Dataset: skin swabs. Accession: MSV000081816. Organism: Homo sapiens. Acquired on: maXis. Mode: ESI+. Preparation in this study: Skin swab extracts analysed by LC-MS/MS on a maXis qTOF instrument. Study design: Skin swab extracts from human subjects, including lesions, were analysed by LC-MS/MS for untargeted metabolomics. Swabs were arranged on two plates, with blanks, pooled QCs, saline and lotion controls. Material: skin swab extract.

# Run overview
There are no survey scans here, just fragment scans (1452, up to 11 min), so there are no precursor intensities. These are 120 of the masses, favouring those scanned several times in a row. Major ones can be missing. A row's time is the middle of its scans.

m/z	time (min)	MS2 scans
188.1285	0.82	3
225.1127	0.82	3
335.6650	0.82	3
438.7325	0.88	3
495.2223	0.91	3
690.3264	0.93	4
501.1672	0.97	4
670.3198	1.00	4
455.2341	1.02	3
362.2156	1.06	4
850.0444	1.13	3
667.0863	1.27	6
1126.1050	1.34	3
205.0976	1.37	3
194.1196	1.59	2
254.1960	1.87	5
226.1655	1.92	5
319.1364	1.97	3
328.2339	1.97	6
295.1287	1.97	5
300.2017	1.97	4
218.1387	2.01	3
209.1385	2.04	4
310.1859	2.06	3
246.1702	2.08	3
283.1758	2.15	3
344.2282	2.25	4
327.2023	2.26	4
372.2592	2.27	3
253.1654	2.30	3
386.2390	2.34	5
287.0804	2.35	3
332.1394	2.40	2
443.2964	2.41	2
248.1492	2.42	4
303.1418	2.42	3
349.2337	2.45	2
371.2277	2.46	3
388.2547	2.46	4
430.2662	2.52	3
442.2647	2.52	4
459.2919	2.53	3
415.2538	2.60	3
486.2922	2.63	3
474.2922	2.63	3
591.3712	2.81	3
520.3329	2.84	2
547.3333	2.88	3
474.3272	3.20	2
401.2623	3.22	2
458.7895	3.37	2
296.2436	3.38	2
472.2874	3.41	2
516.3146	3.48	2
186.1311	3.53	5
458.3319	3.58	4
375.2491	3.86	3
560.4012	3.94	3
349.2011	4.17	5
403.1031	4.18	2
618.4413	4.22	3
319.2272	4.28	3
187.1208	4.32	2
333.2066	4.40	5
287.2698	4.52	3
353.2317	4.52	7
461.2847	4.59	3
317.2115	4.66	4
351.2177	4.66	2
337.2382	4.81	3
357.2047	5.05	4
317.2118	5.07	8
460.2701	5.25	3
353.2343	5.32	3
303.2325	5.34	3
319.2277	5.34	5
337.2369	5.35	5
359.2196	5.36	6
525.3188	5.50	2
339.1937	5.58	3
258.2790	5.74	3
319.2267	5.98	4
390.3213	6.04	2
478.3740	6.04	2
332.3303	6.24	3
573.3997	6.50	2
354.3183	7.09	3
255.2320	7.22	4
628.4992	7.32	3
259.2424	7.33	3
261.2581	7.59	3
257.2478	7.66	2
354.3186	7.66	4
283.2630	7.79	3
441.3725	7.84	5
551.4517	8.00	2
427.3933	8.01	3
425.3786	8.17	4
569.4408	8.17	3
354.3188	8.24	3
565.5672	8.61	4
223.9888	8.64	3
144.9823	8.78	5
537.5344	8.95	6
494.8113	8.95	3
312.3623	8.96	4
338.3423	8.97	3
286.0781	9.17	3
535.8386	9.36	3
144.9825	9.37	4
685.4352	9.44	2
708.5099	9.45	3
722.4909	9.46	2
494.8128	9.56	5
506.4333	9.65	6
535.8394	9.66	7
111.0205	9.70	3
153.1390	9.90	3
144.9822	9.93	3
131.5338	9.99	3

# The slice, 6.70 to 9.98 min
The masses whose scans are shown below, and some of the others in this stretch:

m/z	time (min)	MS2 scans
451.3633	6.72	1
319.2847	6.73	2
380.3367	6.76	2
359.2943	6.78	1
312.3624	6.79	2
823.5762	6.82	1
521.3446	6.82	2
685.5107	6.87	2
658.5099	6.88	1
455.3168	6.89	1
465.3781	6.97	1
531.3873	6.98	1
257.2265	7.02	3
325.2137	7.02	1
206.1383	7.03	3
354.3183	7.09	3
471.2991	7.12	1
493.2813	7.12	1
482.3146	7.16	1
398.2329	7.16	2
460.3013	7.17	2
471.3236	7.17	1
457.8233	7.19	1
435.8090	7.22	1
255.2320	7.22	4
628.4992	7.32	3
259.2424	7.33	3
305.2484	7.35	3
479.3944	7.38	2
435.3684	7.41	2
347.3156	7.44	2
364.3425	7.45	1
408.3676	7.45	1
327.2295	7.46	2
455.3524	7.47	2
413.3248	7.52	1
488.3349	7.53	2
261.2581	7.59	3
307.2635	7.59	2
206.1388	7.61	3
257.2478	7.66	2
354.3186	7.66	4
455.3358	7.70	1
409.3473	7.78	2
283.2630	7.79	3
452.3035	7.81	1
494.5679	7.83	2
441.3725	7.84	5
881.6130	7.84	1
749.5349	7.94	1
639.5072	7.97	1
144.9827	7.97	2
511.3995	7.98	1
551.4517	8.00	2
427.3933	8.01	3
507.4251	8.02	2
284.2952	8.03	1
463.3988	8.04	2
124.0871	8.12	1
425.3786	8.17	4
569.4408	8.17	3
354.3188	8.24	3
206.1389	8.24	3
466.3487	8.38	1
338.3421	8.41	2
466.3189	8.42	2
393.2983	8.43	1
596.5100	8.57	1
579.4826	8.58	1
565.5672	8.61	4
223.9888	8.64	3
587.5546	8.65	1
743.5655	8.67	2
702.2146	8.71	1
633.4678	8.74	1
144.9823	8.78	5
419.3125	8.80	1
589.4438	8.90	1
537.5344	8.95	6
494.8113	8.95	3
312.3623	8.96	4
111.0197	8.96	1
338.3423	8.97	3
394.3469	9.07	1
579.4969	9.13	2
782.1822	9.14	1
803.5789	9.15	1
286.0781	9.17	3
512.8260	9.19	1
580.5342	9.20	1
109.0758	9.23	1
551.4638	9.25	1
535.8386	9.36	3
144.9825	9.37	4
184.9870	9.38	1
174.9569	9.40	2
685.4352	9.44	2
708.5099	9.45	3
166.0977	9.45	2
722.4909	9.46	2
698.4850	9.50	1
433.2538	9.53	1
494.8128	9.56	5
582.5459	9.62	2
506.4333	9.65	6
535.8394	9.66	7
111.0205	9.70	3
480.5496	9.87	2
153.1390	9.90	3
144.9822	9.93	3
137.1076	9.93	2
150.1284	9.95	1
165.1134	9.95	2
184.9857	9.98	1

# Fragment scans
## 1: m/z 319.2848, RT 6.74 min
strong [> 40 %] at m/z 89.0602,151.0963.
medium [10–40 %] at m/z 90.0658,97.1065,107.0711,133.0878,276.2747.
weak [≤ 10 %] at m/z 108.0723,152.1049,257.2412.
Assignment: Fragments with one fitting formula: 89.0602 C4H9O2+. Possible markers: 89.0602 (polyethylene glycol unit). Candidate ion formulas, none certain: C18H39O4+ 0.43. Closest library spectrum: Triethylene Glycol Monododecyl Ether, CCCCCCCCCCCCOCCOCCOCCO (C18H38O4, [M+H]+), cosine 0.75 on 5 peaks; too weak to name it.

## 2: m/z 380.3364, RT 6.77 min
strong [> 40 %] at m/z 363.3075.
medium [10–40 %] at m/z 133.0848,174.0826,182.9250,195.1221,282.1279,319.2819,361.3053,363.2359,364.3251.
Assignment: [M+NH4]+ of C20H42O5; probably 3,6,9,12-Tetraoxatetracosan-1-ol, CCCCCCCCCCCCOCCOCCOCCOCCO or a near isomer. Some main peaks are unassigned, so the spectrum may be mixed.

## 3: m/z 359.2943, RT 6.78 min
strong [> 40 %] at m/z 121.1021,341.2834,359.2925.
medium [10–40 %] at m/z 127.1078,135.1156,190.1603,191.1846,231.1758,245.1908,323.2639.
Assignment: Ion formula C24H39O2+; adduct and structure open.
Peak formulas, by exact mass:
- m/z 359.2925 precursor
- m/z 341.2834 C24H37O+ (loss of H2O)
- m/z 245.1908 C17H25O+
- m/z 231.1758 C16H23O+
- m/z 135.1156 C10H15+
- m/z 121.1021 C9H13+

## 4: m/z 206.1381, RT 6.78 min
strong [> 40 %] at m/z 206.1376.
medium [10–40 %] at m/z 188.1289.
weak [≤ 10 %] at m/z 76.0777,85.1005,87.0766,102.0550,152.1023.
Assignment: [M+H]+ of C9H19NO4; best candidate, uncertain: Dexpanthenol, CC(C)(CO)C(O)C(=O)NCCCO.
Peak formulas, by exact mass:
- m/z 206.1376 precursor
- m/z 188.1289 C9H18NO3+ (loss of H2O)
- m/z 102.0550 C4H8NO2+
- m/z 85.1005 C6H13+
Ranked candidates for C9H19NO4 [M+H]+:
- Dexpanthenol, CC(C)(CO)C(O)C(=O)NCCCO 61%
- 2-(hydroxymethyl)-6-propylpiperidine-3,4,5-triol, CCCC1NC(CO)C(O)C(O)C1O 6%
- 2-propylazepane-3,4,5,6-tetrol, CCCC1NCC(O)C(O)C(O)C1O 5%
- none of these 28%

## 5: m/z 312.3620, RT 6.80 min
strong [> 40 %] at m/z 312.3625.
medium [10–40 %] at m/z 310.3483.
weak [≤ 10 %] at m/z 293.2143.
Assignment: Best ion formula, uncertain: C21H46N+. A better scan would help confirm this.

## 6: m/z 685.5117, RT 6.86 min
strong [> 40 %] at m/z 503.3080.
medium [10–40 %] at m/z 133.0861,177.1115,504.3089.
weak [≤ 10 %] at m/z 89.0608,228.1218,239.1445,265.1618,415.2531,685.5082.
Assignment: C35H73O12+; most likely C35H72O12 as [M+H]+. No structure assigned. Class: Organooxygen compounds.
Peak formulas, by exact mass:
- m/z 685.5082 precursor
- m/z 503.3080 C22H47O12+
- m/z 415.2531 C18H39O10+
- m/z 265.1618 C12H25O6+
- m/z 239.1445 C17H19O+
- m/z 177.1115 C8H17O4+
- m/z 133.0861 C6H13O3+
- m/z 89.0608 C4H9O2+
Ranked candidates for C35H72O12 [M+H]+:
- CCCCCCCCCCCCCOCCOCCOCCOCCOCCOCCOCCOCCOCCOCCOCCO 13%
- CCCCCCCCCCCC(C)OCCOCCOCCOCCOCCOCCOCCOCCOCCOCCOCCO (in silico) 8%
- none of these 79%

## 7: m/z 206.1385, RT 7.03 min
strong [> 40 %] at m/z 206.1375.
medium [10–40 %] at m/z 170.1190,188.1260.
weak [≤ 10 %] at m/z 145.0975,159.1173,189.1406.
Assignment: C9H20NO4+; most likely C9H19NO4 as [M+H]+. No structure assigned.
Peak formulas, by exact mass:
- m/z 206.1375 precursor
- m/z 188.1260 C9H18NO3+ (loss of H2O)
- m/z 170.1190 C9H16NO2+ (loss of 2 H2O)
Ranked candidates for C9H19NO4 [M+H]+:
- Dexpanthenol, CC(C)(CO)C(O)C(=O)NCCCO 37%
- 2-propylazepane-3,4,5,6-tetrol, CCCC1NCC(O)C(O)C(O)C1O 5%
- CCCC(O)C1NC(CO)C(O)C1O 4%
- none of these 54%

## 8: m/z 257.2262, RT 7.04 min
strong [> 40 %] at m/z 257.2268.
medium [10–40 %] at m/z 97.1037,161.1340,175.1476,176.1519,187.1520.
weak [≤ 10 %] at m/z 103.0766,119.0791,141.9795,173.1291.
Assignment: Best ion formula, uncertain: C19H29+. A better scan would help confirm this.

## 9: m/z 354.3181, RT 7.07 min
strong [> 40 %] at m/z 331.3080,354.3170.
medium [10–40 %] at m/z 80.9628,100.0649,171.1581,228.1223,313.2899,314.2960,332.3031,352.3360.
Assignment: Formula: undetermined. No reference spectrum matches.

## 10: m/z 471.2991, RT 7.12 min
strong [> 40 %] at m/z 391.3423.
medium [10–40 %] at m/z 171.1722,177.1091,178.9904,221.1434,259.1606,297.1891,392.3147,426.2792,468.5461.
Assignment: Tentatively CCCCCCCCCCCCCCOCCOCCOCCOCCOS(=O)(=O)O or a related isomer (C22H46O8S, [M+H]+). Class: Organic sulfuric acids and derivatives. A better scan would help confirm this.
Peak formulas, by exact mass:
- m/z 391.3423 C22H47O5+ (loss of SO3)
- m/z 297.1891 C13H29O7+
- m/z 171.1722 C11H23O+

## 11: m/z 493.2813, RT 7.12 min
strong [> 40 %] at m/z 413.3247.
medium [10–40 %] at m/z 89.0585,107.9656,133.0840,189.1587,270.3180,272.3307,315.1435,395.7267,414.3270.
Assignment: Elutes with scan 10, and the two masses fit one molecule, C22H46O8S, as [M+H]+ there and [M+Na]+ here. Tentatively CCCCCCCCCCCCCCOCCOCCOCCOCCOS(=O)(=O)O or a related isomer (C22H46O8S, [M+Na]+). Class: Organic sulfuric acids and derivatives. This ion alone may not settle the call.
Peak formulas, by exact mass:
- m/z 413.3247 C22H46NaO5+ (loss of SO3)
- m/z 133.0840 C6H13O3+
- m/z 89.0585 C4H9O2+

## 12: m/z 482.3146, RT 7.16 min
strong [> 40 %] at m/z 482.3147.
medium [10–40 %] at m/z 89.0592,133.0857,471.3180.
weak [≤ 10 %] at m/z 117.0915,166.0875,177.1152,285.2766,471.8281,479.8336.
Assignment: Fragments with one fitting formula: 89.0592 C4H9O2+. Possible markers: 89.0592 (polyethylene glycol unit). Formula: undetermined. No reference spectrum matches.

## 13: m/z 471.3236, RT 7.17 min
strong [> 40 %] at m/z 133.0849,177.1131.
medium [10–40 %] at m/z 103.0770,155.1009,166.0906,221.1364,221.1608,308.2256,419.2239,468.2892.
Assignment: Fragments with one fitting formula: 103.0770 C5H11O2+. Formula: undetermined. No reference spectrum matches.

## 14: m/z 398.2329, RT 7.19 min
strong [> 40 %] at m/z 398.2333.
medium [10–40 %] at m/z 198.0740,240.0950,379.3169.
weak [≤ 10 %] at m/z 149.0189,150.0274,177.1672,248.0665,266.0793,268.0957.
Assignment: Best ion formula, uncertain: C24H32NO4+.

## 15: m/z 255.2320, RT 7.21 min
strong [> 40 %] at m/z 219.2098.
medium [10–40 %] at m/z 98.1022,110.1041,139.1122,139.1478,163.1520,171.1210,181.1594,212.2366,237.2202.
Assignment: C16H31O2+; most likely C16H30O2 as [M+H]+. No structure assigned.
Peak formulas, by exact mass:
- m/z 237.2202 C16H29O+ (loss of H2O)
- m/z 219.2098 C16H27+ (loss of 2 H2O)
- m/z 181.1594 C12H21O+ (loss of C4H10O)
- m/z 139.1478 C10H19+
- m/z 139.1122 C9H15O+
Ranked candidates for C16H30O2 [M+H]+:
- 5-Dodecyldihydro-2(3H)-furanone, CCCCCCCCCCCCC1CCC(=O)O1 15%
- 11-hexyl-oxacycloundecan-2-one, CCCCCCC1CCCCCCCCC(=O)O1 8%
- 9-octyloxonan-2-one, CCCCCCCCC1CCCCCCC(=O)O1 4%
- 12-pentyl-oxacyclododecan-2-one, CCCCCC1CCCCCCCCCC(=O)O1 3%
- none of these 70%

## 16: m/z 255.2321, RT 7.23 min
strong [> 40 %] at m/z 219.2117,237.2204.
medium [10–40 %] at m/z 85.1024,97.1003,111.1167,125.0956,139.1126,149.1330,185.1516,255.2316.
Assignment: Ion formula C16H31O2+; adduct and structure open.
Peak formulas, by exact mass:
- m/z 255.2316 precursor
- m/z 237.2204 C16H29O+ (loss of H2O)
- m/z 219.2117 C16H27+ (loss of 2 H2O)
- m/z 185.1516 C11H21O2+ (loss of C5H10)
- m/z 139.1126 C9H15O+
- m/z 125.0956 C8H13O+
- m/z 111.1167 C8H15+
- m/z 97.1003 C7H13+
- m/z 85.1024 C6H13+

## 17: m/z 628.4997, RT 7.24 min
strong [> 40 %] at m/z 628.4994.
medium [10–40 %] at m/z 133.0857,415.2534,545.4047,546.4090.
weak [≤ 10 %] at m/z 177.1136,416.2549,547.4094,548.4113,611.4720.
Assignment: C32H70NO10+; most likely C32H66O10 as [M+NH4]+. No structure assigned.
Peak formulas, by exact mass:
- m/z 628.4994 precursor
- m/z 611.4720 C32H67O10+ (loss of NH3)
- m/z 415.2534 C18H39O10+
- m/z 177.1136 C8H17O4+
- m/z 133.0857 C6H13O3+
Ranked candidates for C32H66O10 [M+NH4]+:
- CCCCCCCCCCCCCCOCCOCCOCCOCCOCCOCCOCCOCCOCCO 48%
- none of these 52%

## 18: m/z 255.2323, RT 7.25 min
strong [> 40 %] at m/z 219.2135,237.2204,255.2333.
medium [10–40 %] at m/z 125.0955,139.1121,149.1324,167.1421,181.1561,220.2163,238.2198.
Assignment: Ion formula C16H31O2+; adduct and structure open.
Peak formulas, by exact mass:
- m/z 255.2333 precursor
- m/z 237.2204 C16H29O+ (loss of H2O)
- m/z 167.1421 C11H19O+ (loss of C5H12O)
- m/z 139.1121 C9H15O+
- m/z 125.0955 C8H13O+

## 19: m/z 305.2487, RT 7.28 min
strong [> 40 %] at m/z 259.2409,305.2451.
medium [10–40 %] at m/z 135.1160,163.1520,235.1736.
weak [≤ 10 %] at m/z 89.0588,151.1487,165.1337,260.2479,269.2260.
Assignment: Best ion formula, uncertain: C20H33O2+.
Peak formulas, by exact mass:
- m/z 305.2451 precursor
- m/z 269.2260 C20H29+ (loss of 2 H2O)
- m/z 259.2409 C19H31+ (loss of CH2O2)
- m/z 151.1487 C11H19+
- m/z 135.1160 C10H15+
Ranked candidates for C20H32O2 [M+H]+:
- 8-Abietenic acid, CC(C)C1CCC2=C(CCC3C(C)(C(=O)O)CCCC23C)C1 13%
- 8(14)-Abietenic acid, CC(C)C1C=C2CCC3C(C)(C(=O)O)CCCC3(C)C2CC1 8%
- CC1CC2C(C)(C(=O)O)CCCC2(C)C2CCC(C)(C)C=C12 4%
- none of these 75%

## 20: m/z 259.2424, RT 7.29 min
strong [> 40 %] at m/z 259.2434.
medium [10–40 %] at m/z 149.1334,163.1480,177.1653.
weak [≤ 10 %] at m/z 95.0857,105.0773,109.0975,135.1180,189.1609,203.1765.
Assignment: Ion formula C19H31+; adduct and structure open.
Peak formulas, by exact mass:
- m/z 259.2434 precursor
- m/z 177.1653 C13H21+ (loss of C6H10)
- m/z 163.1480 C12H19+ (loss of C7H12)
- m/z 149.1334 C11H17+
- m/z 135.1180 C10H15+
- m/z 95.0857 C7H11+

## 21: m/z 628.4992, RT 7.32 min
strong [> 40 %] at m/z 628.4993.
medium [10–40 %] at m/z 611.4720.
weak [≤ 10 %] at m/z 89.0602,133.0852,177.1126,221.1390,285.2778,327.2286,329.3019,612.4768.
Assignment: Tentatively CCCCCCCCCCCCCCOCCOCCOCCOCCOCCOCCOCCOCCOCCO or a related isomer (C32H66O10, [M+NH4]+).
Peak formulas, by exact mass:
- m/z 628.4993 precursor
- m/z 611.4720 C32H67O10+ (loss of NH3)
- m/z 329.3019 C20H41O3+
- m/z 327.2286 C22H31O2+
- m/z 285.2778 C18H37O2+
- m/z 221.1390 C10H21O5+
- m/z 177.1126 C8H17O4+
- m/z 133.0852 C6H13O3+
- m/z 89.0602 C4H9O2+

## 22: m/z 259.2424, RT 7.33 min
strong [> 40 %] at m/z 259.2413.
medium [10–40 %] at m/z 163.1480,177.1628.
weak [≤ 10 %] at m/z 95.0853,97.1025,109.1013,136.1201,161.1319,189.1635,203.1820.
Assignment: Ion formula C19H31+; adduct and structure open.
Peak formulas, by exact mass:
- m/z 259.2413 precursor
- m/z 189.1635 C14H21+ (loss of C5H10)
- m/z 177.1628 C13H21+ (loss of C6H10)
- m/z 163.1480 C12H19+ (loss of C7H12)
- m/z 161.1319 C12H17+ (loss of C7H14)
- m/z 109.1013 C8H13+
- m/z 97.1025 C7H13+
- m/z 95.0853 C7H11+

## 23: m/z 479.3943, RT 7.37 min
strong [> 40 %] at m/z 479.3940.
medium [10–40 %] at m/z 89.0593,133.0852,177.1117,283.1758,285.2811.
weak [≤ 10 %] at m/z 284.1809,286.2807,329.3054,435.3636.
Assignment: C26H55O7+; most likely C26H54O7 as [M+H]+. No structure assigned. Class: Organooxygen compounds.
Peak formulas, by exact mass:
- m/z 479.3940 precursor
- m/z 435.3636 C24H51O6+ (loss of C2H4O)
- m/z 329.3054 C20H41O3+
- m/z 285.2811 C18H37O2+
- m/z 283.1758 C12H27O7+
Ranked candidates for C26H54O7 [M+H]+:
- 3,6,9,12,15,18-Hexaoxadotriacontan-1-ol, CCCCCCCCCCCCCCOCCOCCOCCOCCOCCOCCO 47%
- none of these 53%

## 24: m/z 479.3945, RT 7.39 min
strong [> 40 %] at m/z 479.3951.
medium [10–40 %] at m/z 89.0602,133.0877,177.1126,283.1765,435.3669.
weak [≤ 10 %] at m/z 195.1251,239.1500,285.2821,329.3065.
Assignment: C26H55O7+; most likely C26H54O7 as [M+H]+. No structure assigned. Class: Organooxygen compounds.
Peak formulas, by exact mass:
- m/z 479.3951 precursor
- m/z 435.3669 C24H51O6+ (loss of C2H4O)
- m/z 329.3065 C20H41O3+
- m/z 283.1765 C12H27O7+
- m/z 239.1500 C10H23O6+
Ranked candidates for C26H54O7 [M+H]+:
- 3,6,9,12,15,18-Hexaoxadotriacontan-1-ol, CCCCCCCCCCCCCCOCCOCCOCCOCCOCCOCCO 47%
- none of these 53%

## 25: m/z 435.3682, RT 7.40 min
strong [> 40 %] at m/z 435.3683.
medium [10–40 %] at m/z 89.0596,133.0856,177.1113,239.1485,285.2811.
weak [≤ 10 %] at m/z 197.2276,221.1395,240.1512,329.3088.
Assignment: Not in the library, but it fragments like Laureth-5 (CCCCCCCCCCCCOCCOCCOCCOCCOCCO) offset by +28.0313 = +C2H4. Formula C24H50O6, [M+H]+. Treat the relationship as a lead only.
Peak formulas, by exact mass:
- m/z 435.3683 precursor
- m/z 239.1485 C10H23O6+
- m/z 197.2276 C14H29+

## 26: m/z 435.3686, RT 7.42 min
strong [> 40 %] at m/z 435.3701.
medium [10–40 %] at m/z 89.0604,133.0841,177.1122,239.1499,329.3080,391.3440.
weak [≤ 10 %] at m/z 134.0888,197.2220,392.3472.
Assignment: C24H51O6+; most likely C24H50O6 as [M+H]+. No structure assigned.
Peak formulas, by exact mass:
- m/z 435.3701 precursor
- m/z 391.3440 C22H47O5+ (loss of C2H4O)
- m/z 329.3080 C20H41O3+
- m/z 239.1499 C10H23O6+
Ranked candidates for C24H50O6 [M+H]+:
- CCCCCCCCCCCCCCOCCOCCOCCOCCOCCO 37%
- CCCCCCCCOCCOCCOCCOCCOCCOCCCCCC 22%
- CCCCCCCOCCOCCOCCOCCOCCOCCCCCCC 9%
- CCCCCCCCCCOCCOCCOCCOCCOCCOCCCC 4%
- none of these 28%

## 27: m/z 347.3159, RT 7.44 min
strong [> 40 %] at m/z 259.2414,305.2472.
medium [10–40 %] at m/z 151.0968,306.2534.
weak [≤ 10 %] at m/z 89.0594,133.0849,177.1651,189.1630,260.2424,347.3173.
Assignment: Ion formula C20H43O4+; adduct and structure open. Some main peaks are unassigned, so the spectrum may be mixed.

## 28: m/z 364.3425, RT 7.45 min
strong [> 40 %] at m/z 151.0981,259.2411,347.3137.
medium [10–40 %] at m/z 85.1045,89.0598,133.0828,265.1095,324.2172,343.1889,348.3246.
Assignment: Tentatively 2-[2-(2-tetradecoxyethoxy)ethoxy]ethanol, CCCCCCCCCCCCCCOCCOCCOCCO or a related isomer (C20H42O4, [M+NH4]+). Class: Organooxygen compounds. A better scan would help confirm this.
Peak formulas, by exact mass:
- m/z 347.3137 C20H43O4+ (loss of NH3)
- m/z 151.0981 C6H15O4+

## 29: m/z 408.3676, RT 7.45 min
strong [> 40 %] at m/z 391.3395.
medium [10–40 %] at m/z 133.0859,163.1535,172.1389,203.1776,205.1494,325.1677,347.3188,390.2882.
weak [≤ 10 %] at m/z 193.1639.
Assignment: Tentatively 2-[2-[2-(2-tetradecoxyethoxy)ethoxy]ethoxy]ethanol, CCCCCCCCCCCCCCOCCOCCOCCOCCO or a related isomer (C22H46O5, [M+NH4]+). Class: Organooxygen compounds. A better scan would help confirm this.
Peak formulas, by exact mass:
- m/z 391.3395 C22H47O5+ (loss of NH3)
- m/z 347.3188 C20H43O4+ (loss of C2H7NO)
- m/z 203.1776 C15H23+

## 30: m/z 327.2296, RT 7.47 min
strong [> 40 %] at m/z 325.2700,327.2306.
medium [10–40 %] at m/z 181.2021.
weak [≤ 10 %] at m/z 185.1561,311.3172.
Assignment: Best ion formula, uncertain: C20H32NaO2+. This ion alone may not settle the call.

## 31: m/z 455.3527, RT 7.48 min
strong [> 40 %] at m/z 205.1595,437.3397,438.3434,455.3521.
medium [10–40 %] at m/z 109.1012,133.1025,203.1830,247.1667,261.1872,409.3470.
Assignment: Ion formula C30H47O3+; adduct and structure open.
Peak formulas, by exact mass:
- m/z 455.3521 precursor
- m/z 437.3397 C30H45O2+ (loss of H2O)
- m/z 409.3470 C29H45O+ (loss of CH2O2)
- m/z 261.1872 C17H25O2+
- m/z 247.1667 C16H23O2+
- m/z 205.1595 C14H21O+
- m/z 133.1025 C10H13+
- m/z 109.1012 C8H13+

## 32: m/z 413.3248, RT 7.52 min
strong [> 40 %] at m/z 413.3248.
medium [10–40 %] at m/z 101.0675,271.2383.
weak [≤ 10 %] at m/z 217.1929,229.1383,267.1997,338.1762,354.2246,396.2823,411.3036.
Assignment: Elutes with scan 29, and together they fit one molecule, C22H46O5, as [M+NH4]+ there and [M+Na]+ here. So this ion is probably C22H46NaO5+.

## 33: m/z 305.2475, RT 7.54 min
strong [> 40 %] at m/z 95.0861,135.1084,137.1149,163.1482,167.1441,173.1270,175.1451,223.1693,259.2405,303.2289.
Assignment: Losses from the precursor: CH2O2 to 259.2405. Candidate ion formulas, none certain: C20H33O2+ 0.82. If C20H33O2+: assigned ions: 259.2405 C19H31+, 223.1693 C14H23O2+, 167.1441 C11H19O+, 163.1482 C12H19+, 95.0861 C7H11+. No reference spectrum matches.

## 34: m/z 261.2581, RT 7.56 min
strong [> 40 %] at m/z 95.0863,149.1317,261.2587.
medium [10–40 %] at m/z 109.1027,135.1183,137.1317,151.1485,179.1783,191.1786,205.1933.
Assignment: Ion formula C19H33+; adduct and structure open.
Peak formulas, by exact mass:
- m/z 205.1933 C15H25+ (loss of C4H8)
- m/z 191.1786 C14H23+ (loss of C5H10)
- m/z 179.1783 C13H23+ (loss of C6H10)
- m/z 151.1485 C11H19+
- m/z 149.1317 C11H17+
- m/z 137.1317 C10H17+
- m/z 135.1183 C10H15+
- m/z 109.1027 C8H13+
- m/z 95.0863 C7H11+

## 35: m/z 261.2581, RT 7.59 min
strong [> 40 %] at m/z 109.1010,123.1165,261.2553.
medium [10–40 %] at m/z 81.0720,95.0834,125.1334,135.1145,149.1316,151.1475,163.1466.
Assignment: Ion formula C19H33+; adduct and structure open. A better scan would help confirm this.
Peak formulas, by exact mass:
- m/z 261.2553 precursor
- m/z 163.1466 C12H19+ (loss of C7H14)
- m/z 151.1475 C11H19+
- m/z 149.1316 C11H17+
- m/z 125.1334 C9H17+
- m/z 123.1165 C9H15+
- m/z 109.1010 C8H13+

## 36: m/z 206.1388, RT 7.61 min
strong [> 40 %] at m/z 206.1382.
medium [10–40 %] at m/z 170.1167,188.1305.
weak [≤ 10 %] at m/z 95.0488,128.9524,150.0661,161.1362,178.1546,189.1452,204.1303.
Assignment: Best ion formula, uncertain: C9H20NO4+.

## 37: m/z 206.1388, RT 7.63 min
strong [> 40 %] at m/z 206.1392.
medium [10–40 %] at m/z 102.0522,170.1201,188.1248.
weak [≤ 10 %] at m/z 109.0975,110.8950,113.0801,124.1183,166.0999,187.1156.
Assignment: Ion formula C9H20NO4+; adduct and structure open. A better scan would help confirm this.

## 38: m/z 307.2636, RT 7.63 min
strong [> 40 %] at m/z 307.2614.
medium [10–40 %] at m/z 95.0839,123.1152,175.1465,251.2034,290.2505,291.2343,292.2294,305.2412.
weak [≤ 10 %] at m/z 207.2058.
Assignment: Ion formula C20H35O2+; adduct and structure open. A better scan would help confirm this.

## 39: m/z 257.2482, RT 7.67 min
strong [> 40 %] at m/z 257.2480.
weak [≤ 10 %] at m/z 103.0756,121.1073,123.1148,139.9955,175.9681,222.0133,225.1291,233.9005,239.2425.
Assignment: Best ion formula, uncertain: C16H33O2+. A better scan would help confirm this.

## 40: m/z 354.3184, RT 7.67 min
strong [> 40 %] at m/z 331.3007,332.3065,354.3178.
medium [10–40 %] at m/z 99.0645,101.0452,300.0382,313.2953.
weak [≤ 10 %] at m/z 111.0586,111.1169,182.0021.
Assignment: Fragments with one fitting formula: 111.1169 C8H15+, 99.0645 C3H7N4+. Formula: undetermined. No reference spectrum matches.

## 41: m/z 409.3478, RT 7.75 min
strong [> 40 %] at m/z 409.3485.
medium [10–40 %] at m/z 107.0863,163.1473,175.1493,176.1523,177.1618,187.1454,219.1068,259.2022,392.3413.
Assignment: Best ion formula, uncertain: C29H45O+. A better scan would help confirm this.
Peak formulas, by exact mass:
- m/z 409.3485 precursor
- m/z 259.2022 C18H27O+
- m/z 177.1618 C13H21+
- m/z 175.1493 C13H19+
- m/z 163.1473 C12H19+
- m/z 107.0863 C8H11+

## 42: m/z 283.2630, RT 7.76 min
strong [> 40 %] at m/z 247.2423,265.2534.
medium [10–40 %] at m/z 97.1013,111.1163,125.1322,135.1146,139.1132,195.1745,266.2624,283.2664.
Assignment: C18H35O2+; most likely C18H34O2 as [M+H]+. No structure assigned.
Peak formulas, by exact mass:
- m/z 265.2534 C18H33O+ (loss of H2O)
- m/z 247.2423 C18H31+ (loss of 2 H2O)
- m/z 195.1745 C13H23O+ (loss of C5H12O)
- m/z 139.1132 C9H15O+
- m/z 125.1322 C9H17+
- m/z 111.1163 C8H15+
- m/z 97.1013 C7H13+

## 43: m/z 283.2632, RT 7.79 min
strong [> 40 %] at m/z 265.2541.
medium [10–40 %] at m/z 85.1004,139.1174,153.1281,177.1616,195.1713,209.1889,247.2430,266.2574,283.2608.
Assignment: Ion formula C18H35O2+; adduct and structure open.
Peak formulas, by exact mass:
- m/z 283.2608 precursor
- m/z 265.2541 C18H33O+ (loss of H2O)
- m/z 247.2430 C18H31+ (loss of 2 H2O)
- m/z 209.1889 C14H25O+ (loss of C4H10O)
- m/z 153.1281 C10H17O+
- m/z 85.1004 C6H13+

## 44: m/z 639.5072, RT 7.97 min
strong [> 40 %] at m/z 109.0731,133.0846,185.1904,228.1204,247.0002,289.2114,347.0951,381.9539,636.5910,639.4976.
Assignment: Best ion formula, uncertain: C34H71O10+. This ion alone may not settle the call.

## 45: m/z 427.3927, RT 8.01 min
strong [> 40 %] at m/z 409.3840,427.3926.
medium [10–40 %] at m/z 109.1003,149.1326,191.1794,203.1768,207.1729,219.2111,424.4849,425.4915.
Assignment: Ion formula C30H51O+; adduct and structure open. Class: Prenol lipids.
Peak formulas, by exact mass:
- m/z 427.3926 precursor
- m/z 409.3840 C30H49+ (loss of H2O)
- m/z 219.2111 C16H27+
- m/z 207.1729 C14H23O+
- m/z 203.1768 C15H23+
- m/z 191.1794 C14H23+
- m/z 149.1326 C11H17+
- m/z 109.1003 C8H13+
Ranked candidates for C30H50O [M+H]+:
- cycloartenol, CC(C)=CCCC(C)C1CCC2(C)C3CCC4C(C)(C)C(O)CCC45CC35CCC12C 10%
- CC(C)=CCCC(C)C1CCC2(C)C3CC=C4C(C)(C)C(O)CCC4(C)C3CCC12C 3%
- beta-amyrin, CC1(C)CCC2(C)CCC3(C)C(=CCC4C5(C)CCC(O)C(C)(C)C5CCC43C)C2C1 3%
- none of these 84%

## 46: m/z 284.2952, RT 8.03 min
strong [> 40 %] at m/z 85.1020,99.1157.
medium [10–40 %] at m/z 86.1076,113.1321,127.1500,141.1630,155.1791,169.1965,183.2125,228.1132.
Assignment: Ion formula C18H38NO+; adduct and structure open.
Peak formulas, by exact mass:
- m/z 183.2125 C13H27+
- m/z 169.1965 C12H25+
- m/z 155.1791 C11H23+
- m/z 141.1630 C10H21+
- m/z 113.1321 C8H17+
- m/z 99.1157 C7H15+
- m/z 85.1020 C6H13+

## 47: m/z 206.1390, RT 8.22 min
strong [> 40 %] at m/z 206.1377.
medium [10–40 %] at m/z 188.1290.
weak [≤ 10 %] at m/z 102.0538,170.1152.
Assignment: C9H19NO4, seen as [M+H]+; assigned to Dexpanthenol, CC(C)(CO)C(O)C(=O)NCCCO. Class: Fatty Acyls.
Peak formulas, by exact mass:
- m/z 206.1377 precursor
- m/z 188.1290 C9H18NO3+ (loss of H2O)
- m/z 102.0538 C4H8NO2+ (*C(=O)NCCCO)
Ranked candidates for C9H19NO4 [M+H]+:
- Dexpanthenol, CC(C)(CO)C(O)C(=O)NCCCO 93%
- none of these 7%

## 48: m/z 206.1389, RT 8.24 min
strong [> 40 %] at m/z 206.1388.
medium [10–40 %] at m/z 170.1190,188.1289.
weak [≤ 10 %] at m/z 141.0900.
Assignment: C9H20NO4+; most likely C9H19NO4 as [M+H]+. No structure assigned.
Peak formulas, by exact mass:
- m/z 206.1388 precursor
- m/z 188.1289 C9H18NO3+ (loss of H2O)
- m/z 170.1190 C9H16NO2+ (loss of 2 H2O)
- m/z 141.0900 C8H13O2+
Ranked candidates for C9H19NO4 [M+H]+:
- Dexpanthenol, CC(C)(CO)C(O)C(=O)NCCCO 43%
- 2-propylazepane-3,4,5,6-tetrol, CCCC1NCC(O)C(O)C(O)C1O 8%
- 2-(hydroxymethyl)-6-propylpiperidine-3,4,5-triol, CCCC1NC(CO)C(O)C(O)C1O 8%
- CCCC(O)C1NC(CO)C(O)C1O 6%
- none of these 35%

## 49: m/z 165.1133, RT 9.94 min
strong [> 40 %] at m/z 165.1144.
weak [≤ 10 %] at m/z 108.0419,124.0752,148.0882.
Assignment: C8H13N4+; most likely C8H12N4 as [M+H]+. No structure assigned.
Peak formulas, by exact mass:
- m/z 165.1144 precursor
- m/z 148.0882 C8H10N3+ (loss of NH3)
Ranked candidates for C8H12N4 [M+H]+:
- 2-N-prop-2-enylpyridine-2,3,5-triamine, C=CCNc1ncc(N)cc1N 20%
- none of these 80%

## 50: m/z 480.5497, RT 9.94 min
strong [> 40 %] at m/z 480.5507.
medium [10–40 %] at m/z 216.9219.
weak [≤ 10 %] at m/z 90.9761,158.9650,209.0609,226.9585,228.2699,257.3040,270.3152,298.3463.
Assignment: Best ion formula, uncertain: C33H70N+.

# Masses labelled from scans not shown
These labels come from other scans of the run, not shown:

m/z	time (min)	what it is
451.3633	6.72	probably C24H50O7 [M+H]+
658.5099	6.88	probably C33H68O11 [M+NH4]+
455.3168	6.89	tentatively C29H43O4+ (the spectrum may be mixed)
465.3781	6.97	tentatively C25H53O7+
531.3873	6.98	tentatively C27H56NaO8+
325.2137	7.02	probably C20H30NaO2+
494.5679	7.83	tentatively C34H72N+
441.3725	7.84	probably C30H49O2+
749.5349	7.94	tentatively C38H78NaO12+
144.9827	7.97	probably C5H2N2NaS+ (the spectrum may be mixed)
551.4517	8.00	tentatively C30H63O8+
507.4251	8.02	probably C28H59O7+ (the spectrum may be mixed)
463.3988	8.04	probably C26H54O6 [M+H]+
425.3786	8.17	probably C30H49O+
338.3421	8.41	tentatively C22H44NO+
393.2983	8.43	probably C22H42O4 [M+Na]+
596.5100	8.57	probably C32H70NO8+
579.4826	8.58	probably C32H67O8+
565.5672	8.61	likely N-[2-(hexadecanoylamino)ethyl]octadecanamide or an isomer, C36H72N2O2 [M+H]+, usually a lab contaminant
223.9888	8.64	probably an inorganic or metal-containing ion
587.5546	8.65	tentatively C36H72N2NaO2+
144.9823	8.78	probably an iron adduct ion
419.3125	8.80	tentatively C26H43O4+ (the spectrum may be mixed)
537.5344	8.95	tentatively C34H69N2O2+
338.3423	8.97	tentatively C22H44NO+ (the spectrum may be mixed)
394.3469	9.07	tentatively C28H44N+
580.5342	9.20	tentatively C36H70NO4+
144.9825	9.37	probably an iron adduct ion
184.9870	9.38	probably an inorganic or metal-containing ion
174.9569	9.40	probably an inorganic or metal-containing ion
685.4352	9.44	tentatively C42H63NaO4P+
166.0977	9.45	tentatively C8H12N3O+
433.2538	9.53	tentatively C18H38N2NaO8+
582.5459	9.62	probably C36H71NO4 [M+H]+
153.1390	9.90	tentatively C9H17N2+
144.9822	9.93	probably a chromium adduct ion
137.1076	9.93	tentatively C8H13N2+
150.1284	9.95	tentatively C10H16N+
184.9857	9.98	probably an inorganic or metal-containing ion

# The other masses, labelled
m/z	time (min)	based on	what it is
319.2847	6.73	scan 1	unknown
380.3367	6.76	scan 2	likely 3,6,9,12-Tetraoxatetracosan-1-ol or an isomer, C20H42O5 [M+NH4]+ (the spectrum may be mixed), usually a lab contaminant
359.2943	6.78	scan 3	C24H39O2+
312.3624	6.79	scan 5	tentatively C21H46N+
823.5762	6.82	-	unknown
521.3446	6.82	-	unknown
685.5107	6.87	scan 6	probably C35H72O12 [M+H]+
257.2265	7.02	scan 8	tentatively C19H29+
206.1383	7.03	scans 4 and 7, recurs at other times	tentatively Dexpanthenol, C9H19NO4 [M+H]+ (perhaps background, or a peak's tail)
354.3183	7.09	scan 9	unknown
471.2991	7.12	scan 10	tentatively CCCCCCCCCCCCCCOCCOCCOCCOCCOS(=O)(=O)O or an isomer, C22H46O8S [M+H]+, usually a lab contaminant
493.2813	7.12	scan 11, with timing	probably [M+Na]+ of the molecule that gives 471.2991 (tentatively CCCCCCCCCCCCCCOCCOCCOCCOCCOS(=O)(=O)O or an isomer), usually a lab contaminant
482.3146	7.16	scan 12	unknown
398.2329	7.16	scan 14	tentatively C24H32NO4+
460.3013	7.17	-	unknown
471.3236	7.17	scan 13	unknown
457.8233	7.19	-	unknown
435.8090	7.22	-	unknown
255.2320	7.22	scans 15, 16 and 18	probably C16H30O2 [M+H]+
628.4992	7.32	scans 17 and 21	tentatively CCCCCCCCCCCCCCOCCOCCOCCOCCOCCOCCOCCOCCOCCO or an isomer, C32H66O10 [M+NH4]+, usually a lab contaminant
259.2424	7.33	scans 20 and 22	C19H31+
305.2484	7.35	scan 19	tentatively C20H33O2+
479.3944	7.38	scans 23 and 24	probably C26H54O7 [M+H]+
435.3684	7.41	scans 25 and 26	probably C24H50O6 [M+H]+
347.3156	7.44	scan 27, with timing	probably [M+H]+ of the molecule that gives 364.3425 (tentatively 2-[2-(2-tetradecoxyethoxy)ethoxy]ethanol or an isomer), usually a lab contaminant
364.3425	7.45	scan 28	tentatively 2-[2-(2-tetradecoxyethoxy)ethoxy]ethanol or an isomer, C20H42O4 [M+NH4]+, usually a lab contaminant
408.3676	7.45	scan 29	tentatively 2-[2-[2-(2-tetradecoxyethoxy)ethoxy]ethoxy]ethanol or an isomer, C22H46O5 [M+NH4]+, usually a lab contaminant
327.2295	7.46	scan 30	tentatively C20H32NaO2+
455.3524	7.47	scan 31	C30H47O3+
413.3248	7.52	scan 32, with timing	probably [M+Na]+ of the molecule that gives 408.3676 (C22H46O5), usually a lab contaminant
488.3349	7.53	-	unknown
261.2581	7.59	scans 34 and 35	C19H33+
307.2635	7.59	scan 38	probably C20H35O2+
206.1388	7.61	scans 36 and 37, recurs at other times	tentatively C9H20NO4+ (perhaps background, or a peak's tail)
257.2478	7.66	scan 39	tentatively C16H33O2+
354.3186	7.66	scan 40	unknown
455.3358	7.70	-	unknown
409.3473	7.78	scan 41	tentatively C29H45O+
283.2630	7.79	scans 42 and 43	probably C18H34O2 [M+H]+
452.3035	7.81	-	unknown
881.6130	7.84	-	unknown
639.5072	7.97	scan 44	tentatively C34H71O10+
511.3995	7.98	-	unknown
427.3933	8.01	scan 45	C30H51O+
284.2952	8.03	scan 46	C18H38NO+
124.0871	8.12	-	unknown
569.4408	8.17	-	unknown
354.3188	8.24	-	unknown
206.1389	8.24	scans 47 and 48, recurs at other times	Dexpanthenol, C9H19NO4 [M+H]+ (perhaps background, or a peak's tail)
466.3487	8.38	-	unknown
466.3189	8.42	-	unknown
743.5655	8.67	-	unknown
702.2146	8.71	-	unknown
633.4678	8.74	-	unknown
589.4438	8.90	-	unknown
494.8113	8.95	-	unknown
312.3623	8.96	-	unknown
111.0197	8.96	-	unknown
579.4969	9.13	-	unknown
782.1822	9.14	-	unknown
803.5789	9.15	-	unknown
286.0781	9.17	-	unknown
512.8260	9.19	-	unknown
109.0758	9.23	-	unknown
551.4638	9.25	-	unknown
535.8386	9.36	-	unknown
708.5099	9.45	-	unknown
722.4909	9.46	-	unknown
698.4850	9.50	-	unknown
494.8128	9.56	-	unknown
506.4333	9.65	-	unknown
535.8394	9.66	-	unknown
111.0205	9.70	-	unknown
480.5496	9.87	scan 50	tentatively C33H70N+
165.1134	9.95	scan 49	probably C8H12N4 [M+H]+

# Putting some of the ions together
- At 7.12 min, 2 masses probably come from one molecule, tentatively CCCCCCCCCCCCCCOCCOCCOCCOCCOS(=O)(=O)O or an isomer (C22H46O8S), usually a lab contaminant: 471.2991 [M+H]+ and 493.2813 [M+Na]+.
- At 7.45 min, 2 masses probably come from one molecule, tentatively 2-[2-(2-tetradecoxyethoxy)ethoxy]ethanol or an isomer (C20H42O4), usually a lab contaminant: 364.3425 [M+NH4]+ and 347.3156 [M+H]+.
- At 7.45 min, 2 masses probably come from one molecule, tentatively 2-[2-[2-(2-tetradecoxyethoxy)ethoxy]ethoxy]ethanol or an isomer (C22H46O5), usually a lab contaminant: 408.3676 [M+NH4]+ and 413.3248 [M+Na]+.